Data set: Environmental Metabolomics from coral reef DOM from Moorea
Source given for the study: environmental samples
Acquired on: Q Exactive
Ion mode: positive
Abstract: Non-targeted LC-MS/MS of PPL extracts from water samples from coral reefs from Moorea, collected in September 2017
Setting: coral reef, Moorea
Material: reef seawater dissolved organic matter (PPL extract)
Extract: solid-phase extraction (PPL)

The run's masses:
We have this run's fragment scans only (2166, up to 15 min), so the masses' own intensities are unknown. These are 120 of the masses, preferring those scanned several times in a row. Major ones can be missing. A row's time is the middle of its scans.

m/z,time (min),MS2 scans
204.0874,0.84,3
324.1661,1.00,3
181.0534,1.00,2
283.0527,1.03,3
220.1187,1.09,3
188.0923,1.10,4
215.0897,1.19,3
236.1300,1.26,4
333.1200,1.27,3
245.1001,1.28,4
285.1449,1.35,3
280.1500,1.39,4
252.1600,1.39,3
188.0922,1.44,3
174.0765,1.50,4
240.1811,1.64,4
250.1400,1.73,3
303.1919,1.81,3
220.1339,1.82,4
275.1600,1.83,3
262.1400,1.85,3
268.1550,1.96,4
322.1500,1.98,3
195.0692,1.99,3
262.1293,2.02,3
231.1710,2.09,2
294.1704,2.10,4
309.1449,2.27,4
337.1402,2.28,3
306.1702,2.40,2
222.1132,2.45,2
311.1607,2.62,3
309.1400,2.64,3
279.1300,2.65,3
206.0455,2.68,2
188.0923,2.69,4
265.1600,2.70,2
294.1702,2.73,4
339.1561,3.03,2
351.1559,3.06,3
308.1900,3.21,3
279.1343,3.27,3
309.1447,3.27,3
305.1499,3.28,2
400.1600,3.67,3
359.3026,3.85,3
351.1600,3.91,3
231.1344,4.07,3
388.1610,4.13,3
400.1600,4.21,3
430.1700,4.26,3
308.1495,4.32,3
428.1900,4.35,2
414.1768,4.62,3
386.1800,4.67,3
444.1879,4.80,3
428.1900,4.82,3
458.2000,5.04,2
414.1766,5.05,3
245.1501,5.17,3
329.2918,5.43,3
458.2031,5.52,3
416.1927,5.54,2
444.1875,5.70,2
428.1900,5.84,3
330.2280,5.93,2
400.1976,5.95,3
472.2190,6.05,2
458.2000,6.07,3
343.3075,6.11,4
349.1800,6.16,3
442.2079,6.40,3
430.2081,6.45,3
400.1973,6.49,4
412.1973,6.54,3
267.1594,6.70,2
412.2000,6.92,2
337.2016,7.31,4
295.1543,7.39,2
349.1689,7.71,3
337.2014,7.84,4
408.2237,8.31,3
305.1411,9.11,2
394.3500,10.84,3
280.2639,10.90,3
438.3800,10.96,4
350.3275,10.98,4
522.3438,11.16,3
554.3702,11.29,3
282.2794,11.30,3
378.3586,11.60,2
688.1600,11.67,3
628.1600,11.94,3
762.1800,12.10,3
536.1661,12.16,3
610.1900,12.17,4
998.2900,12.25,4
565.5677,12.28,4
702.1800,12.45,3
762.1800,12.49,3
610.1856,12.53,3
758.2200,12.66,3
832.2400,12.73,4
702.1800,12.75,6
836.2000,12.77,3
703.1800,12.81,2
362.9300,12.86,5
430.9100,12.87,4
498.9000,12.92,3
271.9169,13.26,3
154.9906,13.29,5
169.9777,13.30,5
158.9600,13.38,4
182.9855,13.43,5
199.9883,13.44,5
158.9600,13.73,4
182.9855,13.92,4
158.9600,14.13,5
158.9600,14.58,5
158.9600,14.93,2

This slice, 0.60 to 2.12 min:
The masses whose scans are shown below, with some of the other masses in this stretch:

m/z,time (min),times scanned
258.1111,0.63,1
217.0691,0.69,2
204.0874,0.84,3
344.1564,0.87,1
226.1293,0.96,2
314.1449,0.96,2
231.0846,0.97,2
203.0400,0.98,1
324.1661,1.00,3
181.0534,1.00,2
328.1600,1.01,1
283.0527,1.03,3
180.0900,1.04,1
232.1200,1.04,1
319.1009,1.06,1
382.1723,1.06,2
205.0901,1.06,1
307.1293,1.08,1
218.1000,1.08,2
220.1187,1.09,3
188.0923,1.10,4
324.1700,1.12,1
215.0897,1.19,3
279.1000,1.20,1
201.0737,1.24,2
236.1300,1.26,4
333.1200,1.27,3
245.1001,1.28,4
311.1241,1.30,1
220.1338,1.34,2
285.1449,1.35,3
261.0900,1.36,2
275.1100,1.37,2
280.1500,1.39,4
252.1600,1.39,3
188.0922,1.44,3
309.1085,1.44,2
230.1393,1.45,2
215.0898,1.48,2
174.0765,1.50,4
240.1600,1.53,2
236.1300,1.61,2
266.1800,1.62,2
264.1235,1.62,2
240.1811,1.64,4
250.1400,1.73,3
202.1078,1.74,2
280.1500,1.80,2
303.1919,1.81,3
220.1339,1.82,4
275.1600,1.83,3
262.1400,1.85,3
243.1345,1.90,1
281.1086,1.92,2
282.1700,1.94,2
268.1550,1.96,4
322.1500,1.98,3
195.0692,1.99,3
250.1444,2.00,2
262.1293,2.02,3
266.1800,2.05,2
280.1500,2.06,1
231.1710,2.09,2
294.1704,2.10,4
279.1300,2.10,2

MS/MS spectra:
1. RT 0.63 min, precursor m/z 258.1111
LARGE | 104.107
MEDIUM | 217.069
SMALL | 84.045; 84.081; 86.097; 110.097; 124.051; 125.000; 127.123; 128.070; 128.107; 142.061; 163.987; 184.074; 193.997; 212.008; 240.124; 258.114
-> The ion is C8H21NO6P+. Estimated probability 1.00.

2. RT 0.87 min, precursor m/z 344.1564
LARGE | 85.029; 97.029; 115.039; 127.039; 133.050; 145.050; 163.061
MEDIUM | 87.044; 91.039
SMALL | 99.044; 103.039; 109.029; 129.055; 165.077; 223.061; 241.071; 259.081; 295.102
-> Likely formula C12H22O10 ([M+NH4]+, ion C12H26NO10+). Estimated probability 1.00. Class: Organooxygen compounds.

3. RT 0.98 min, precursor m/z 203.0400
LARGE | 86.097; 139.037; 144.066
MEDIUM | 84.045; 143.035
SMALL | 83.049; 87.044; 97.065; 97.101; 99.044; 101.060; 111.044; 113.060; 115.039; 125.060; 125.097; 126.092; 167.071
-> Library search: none. No confident formula.

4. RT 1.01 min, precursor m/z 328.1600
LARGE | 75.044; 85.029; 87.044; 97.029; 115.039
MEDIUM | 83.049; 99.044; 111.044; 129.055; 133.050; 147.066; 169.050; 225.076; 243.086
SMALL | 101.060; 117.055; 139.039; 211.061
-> Likely formula C12H22O9 ([M+NH4]+, ion C12H26NO9+). Estimated probability 0.98.

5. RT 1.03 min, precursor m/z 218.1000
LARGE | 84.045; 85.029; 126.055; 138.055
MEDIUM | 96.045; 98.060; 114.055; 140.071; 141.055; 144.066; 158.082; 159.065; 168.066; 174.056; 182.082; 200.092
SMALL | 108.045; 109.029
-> The ion is C7H17NNaO5+. This ion alone may not settle the call. Estimated probability 0.92.

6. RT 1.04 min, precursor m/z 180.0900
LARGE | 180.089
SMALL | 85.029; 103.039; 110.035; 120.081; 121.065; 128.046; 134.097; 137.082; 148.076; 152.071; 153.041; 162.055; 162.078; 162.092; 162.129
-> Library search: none. No confident formula. Fragments with one fitting formula: 162.078 C7H8N5+, 152.071 C8H10NO2+, 137.082 C6H9N4+, 134.097 C9H12N+, 110.035 C4H4N3O+.

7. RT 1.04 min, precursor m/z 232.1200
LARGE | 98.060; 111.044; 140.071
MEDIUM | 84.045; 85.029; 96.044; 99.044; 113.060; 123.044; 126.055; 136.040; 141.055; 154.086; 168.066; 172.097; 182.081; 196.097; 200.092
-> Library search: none. No confident formula. Fragments with one fitting formula: 140.071 C7H10NO2+, 126.055 C6H8NO2+, 111.044 C6H7O2+, 98.060 C5H8NO+, 84.045 C4H6NO+. Possible markers: 84.045 (glutamate or glutamine fragment).

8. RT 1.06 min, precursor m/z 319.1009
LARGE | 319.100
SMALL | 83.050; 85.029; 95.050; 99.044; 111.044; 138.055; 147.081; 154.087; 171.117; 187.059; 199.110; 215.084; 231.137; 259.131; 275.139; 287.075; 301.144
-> Likely formula C11H20O9 ([M+Na]+, ion C11H20NaO9+). A better scan would help confirm this. Estimated probability 0.77.

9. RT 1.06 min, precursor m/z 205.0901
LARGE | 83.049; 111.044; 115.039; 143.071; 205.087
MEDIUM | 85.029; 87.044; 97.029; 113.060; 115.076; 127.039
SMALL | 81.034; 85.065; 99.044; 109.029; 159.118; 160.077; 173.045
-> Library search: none. Candidate ion formulas, none certain: C9H17O3S+, score 0.87. Fragments with one fitting formula: 143.071 C7H11O3+, 115.039 C5H7O3+, 113.060 C6H9O2+, 87.044 C4H7O2+, 83.049 C5H7O+.

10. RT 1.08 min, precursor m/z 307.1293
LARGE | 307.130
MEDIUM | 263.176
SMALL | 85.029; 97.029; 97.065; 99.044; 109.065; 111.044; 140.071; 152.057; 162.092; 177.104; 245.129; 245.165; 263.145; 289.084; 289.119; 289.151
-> Best ion formula, uncertain: C15H19N2O5+. A better scan would help confirm this.

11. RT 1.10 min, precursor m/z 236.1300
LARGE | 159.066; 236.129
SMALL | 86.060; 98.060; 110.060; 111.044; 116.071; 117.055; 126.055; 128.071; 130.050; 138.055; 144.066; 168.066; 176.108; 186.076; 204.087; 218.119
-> Best ion formula, uncertain: C13H18NO3+.

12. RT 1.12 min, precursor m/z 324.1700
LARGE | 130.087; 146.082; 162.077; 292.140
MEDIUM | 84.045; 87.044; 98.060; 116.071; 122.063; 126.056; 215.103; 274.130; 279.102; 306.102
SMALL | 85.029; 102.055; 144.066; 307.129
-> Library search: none. No confident formula. Fragments with one fitting formula: 162.077 C6H12NO4+, 146.082 C6H12NO3+, 130.087 C6H12NO2+, 87.044 C4H7O2+, 84.045 C4H6NO+. Possible markers: 84.045 (glutamate or glutamine fragment).

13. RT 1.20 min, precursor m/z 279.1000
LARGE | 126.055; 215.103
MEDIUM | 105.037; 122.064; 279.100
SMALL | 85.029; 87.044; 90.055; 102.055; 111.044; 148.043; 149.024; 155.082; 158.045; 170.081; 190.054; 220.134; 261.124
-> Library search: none. No confident formula. Fragments with one fitting formula: 158.045 C6H8NO4+, 155.082 C7H11N2O2+, 126.055 C6H8NO2+, 102.055 C4H8NO2+, 85.029 C4H5O2+.

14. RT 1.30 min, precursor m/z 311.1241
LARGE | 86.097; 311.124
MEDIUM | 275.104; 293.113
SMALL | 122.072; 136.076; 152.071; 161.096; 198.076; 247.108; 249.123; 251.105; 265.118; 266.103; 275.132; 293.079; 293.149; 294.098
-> Likely formula C14H18N2O6 ([M+H]+, ion C14H19N2O6+). Estimated probability 0.78. Class: Carboxylic acids and derivatives.

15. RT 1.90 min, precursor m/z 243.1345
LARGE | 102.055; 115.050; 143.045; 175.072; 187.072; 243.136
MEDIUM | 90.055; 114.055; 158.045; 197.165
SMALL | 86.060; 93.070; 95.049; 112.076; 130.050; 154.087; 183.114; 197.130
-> Likely formula C11H18N2O4 ([M+H]+, ion C11H19N2O4+). Estimated probability 0.71.

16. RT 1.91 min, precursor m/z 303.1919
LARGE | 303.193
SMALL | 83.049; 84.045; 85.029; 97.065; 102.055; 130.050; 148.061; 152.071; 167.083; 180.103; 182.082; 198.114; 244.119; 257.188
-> The ion is C14H27N2O5+. Estimated probability 0.90.

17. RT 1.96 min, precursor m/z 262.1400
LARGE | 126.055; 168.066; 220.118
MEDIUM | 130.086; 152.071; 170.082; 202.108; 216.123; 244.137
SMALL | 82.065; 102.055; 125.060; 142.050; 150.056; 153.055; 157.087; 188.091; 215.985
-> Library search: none. No confident formula. Fragments with one fitting formula: 170.082 C8H12NO3+, 168.066 C8H10NO3+, 152.071 C8H10NO2+, 130.086 C6H12NO2+, 126.055 C6H8NO2+.

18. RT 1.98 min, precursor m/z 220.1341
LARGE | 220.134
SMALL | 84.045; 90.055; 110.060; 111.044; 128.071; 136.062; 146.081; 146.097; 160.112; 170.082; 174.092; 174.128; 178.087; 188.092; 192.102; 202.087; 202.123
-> Likely formula C13H17NO2 ([M+H]+, ion C13H18NO2+). Estimated probability 0.71.

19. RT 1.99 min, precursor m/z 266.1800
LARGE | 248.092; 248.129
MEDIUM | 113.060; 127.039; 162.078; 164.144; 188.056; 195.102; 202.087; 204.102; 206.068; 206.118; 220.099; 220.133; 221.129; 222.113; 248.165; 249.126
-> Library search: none. No confident formula.

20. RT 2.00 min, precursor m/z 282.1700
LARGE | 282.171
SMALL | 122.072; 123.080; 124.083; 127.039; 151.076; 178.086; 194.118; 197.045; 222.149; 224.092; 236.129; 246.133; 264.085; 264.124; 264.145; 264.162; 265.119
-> Likely formula C15H23NO4 ([M+H]+, ion C15H24NO4+). Estimated probability 0.86.

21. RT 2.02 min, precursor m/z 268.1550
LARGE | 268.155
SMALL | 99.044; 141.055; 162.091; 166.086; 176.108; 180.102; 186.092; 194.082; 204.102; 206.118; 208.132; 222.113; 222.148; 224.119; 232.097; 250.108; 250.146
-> The ion is C14H22NO4+.

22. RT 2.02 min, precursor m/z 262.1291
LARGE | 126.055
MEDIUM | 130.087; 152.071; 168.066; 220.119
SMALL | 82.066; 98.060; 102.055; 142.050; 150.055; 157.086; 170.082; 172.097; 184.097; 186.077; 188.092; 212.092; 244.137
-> The ion is C11H20NO6+. Estimated probability 1.00.

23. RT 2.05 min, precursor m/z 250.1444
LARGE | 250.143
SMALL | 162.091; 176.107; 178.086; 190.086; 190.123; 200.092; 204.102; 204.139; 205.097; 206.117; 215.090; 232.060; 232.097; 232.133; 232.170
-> The ion is C14H20NO3+. Estimated probability 1.00.

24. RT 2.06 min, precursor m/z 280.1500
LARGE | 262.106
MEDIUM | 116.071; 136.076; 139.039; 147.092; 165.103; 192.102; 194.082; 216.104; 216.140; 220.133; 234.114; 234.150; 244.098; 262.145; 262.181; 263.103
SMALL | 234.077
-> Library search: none. No confident formula. Fragments with one fitting formula: 165.103 C9H13N2O+, 147.092 C9H11N2+, 136.076 C8H10NO+, 116.071 C5H10NO2+. Possible markers: 136.076 (tyrosine immonium).

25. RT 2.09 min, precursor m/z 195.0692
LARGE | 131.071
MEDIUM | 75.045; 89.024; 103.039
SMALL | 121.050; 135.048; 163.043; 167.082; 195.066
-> Likely formula C7H14O4S ([M+H]+, ion C7H15O4S+). Estimated probability 0.83.

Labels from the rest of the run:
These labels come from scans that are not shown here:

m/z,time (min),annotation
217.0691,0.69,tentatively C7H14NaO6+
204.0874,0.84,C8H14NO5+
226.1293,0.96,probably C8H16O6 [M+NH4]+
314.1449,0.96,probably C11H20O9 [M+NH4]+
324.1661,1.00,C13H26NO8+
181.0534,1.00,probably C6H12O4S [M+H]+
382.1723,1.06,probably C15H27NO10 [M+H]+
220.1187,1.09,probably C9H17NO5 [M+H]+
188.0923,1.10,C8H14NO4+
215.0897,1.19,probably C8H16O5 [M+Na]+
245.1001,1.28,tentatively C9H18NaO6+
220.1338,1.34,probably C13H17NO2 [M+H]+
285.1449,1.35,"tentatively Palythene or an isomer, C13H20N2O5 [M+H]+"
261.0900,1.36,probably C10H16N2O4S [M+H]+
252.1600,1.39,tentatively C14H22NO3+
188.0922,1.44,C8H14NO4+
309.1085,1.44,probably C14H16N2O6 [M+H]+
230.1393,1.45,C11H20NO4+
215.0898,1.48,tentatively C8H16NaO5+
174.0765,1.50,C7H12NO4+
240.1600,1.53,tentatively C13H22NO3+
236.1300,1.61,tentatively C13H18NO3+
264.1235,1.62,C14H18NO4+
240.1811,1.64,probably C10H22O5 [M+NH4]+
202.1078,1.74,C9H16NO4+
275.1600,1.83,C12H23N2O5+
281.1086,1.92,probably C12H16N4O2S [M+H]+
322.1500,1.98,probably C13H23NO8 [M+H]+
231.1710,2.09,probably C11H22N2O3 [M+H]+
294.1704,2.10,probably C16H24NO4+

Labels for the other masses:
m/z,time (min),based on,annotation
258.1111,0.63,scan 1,C8H21NO6P+
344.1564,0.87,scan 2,probably C12H22O10 [M+NH4]+
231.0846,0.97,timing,probably [M+Na]+ of the molecule that gives 226.1293 (C8H16O6)
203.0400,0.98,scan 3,unassigned
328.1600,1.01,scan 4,probably C12H22O9 [M+NH4]+
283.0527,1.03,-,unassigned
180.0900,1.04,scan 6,unassigned
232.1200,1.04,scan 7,unassigned
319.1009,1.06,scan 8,probably C11H20O9 [M+Na]+
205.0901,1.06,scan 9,unassigned
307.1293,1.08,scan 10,tentatively C15H19N2O5+
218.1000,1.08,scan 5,probably C7H17NNaO5+
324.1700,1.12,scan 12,unassigned
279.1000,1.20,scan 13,unassigned
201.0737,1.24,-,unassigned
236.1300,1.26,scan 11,tentatively C13H18NO3+
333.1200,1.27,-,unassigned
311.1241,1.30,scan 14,probably C14H18N2O6 [M+H]+
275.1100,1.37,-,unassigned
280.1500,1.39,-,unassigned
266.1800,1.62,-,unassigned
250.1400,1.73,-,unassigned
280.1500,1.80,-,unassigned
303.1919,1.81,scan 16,C14H27N2O5+
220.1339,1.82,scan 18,probably C13H17NO2 [M+H]+
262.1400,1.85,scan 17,unassigned
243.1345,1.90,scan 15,probably C11H18N2O4 [M+H]+
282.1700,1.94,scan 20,probably C15H23NO4 [M+H]+
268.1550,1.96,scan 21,probably C14H22NO4+
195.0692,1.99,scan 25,probably C7H14O4S [M+H]+
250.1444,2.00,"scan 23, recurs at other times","C14H20NO3+ (perhaps background, or a peak's tail)"
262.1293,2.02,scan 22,C11H20NO6+
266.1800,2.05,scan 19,unassigned
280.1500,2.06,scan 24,unassigned
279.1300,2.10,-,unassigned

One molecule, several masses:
- At 0.96 min, 2 masses probably come from one molecule, C8H16O6: 226.1293 [M+NH4]+ and 231.0846 [M+Na]+.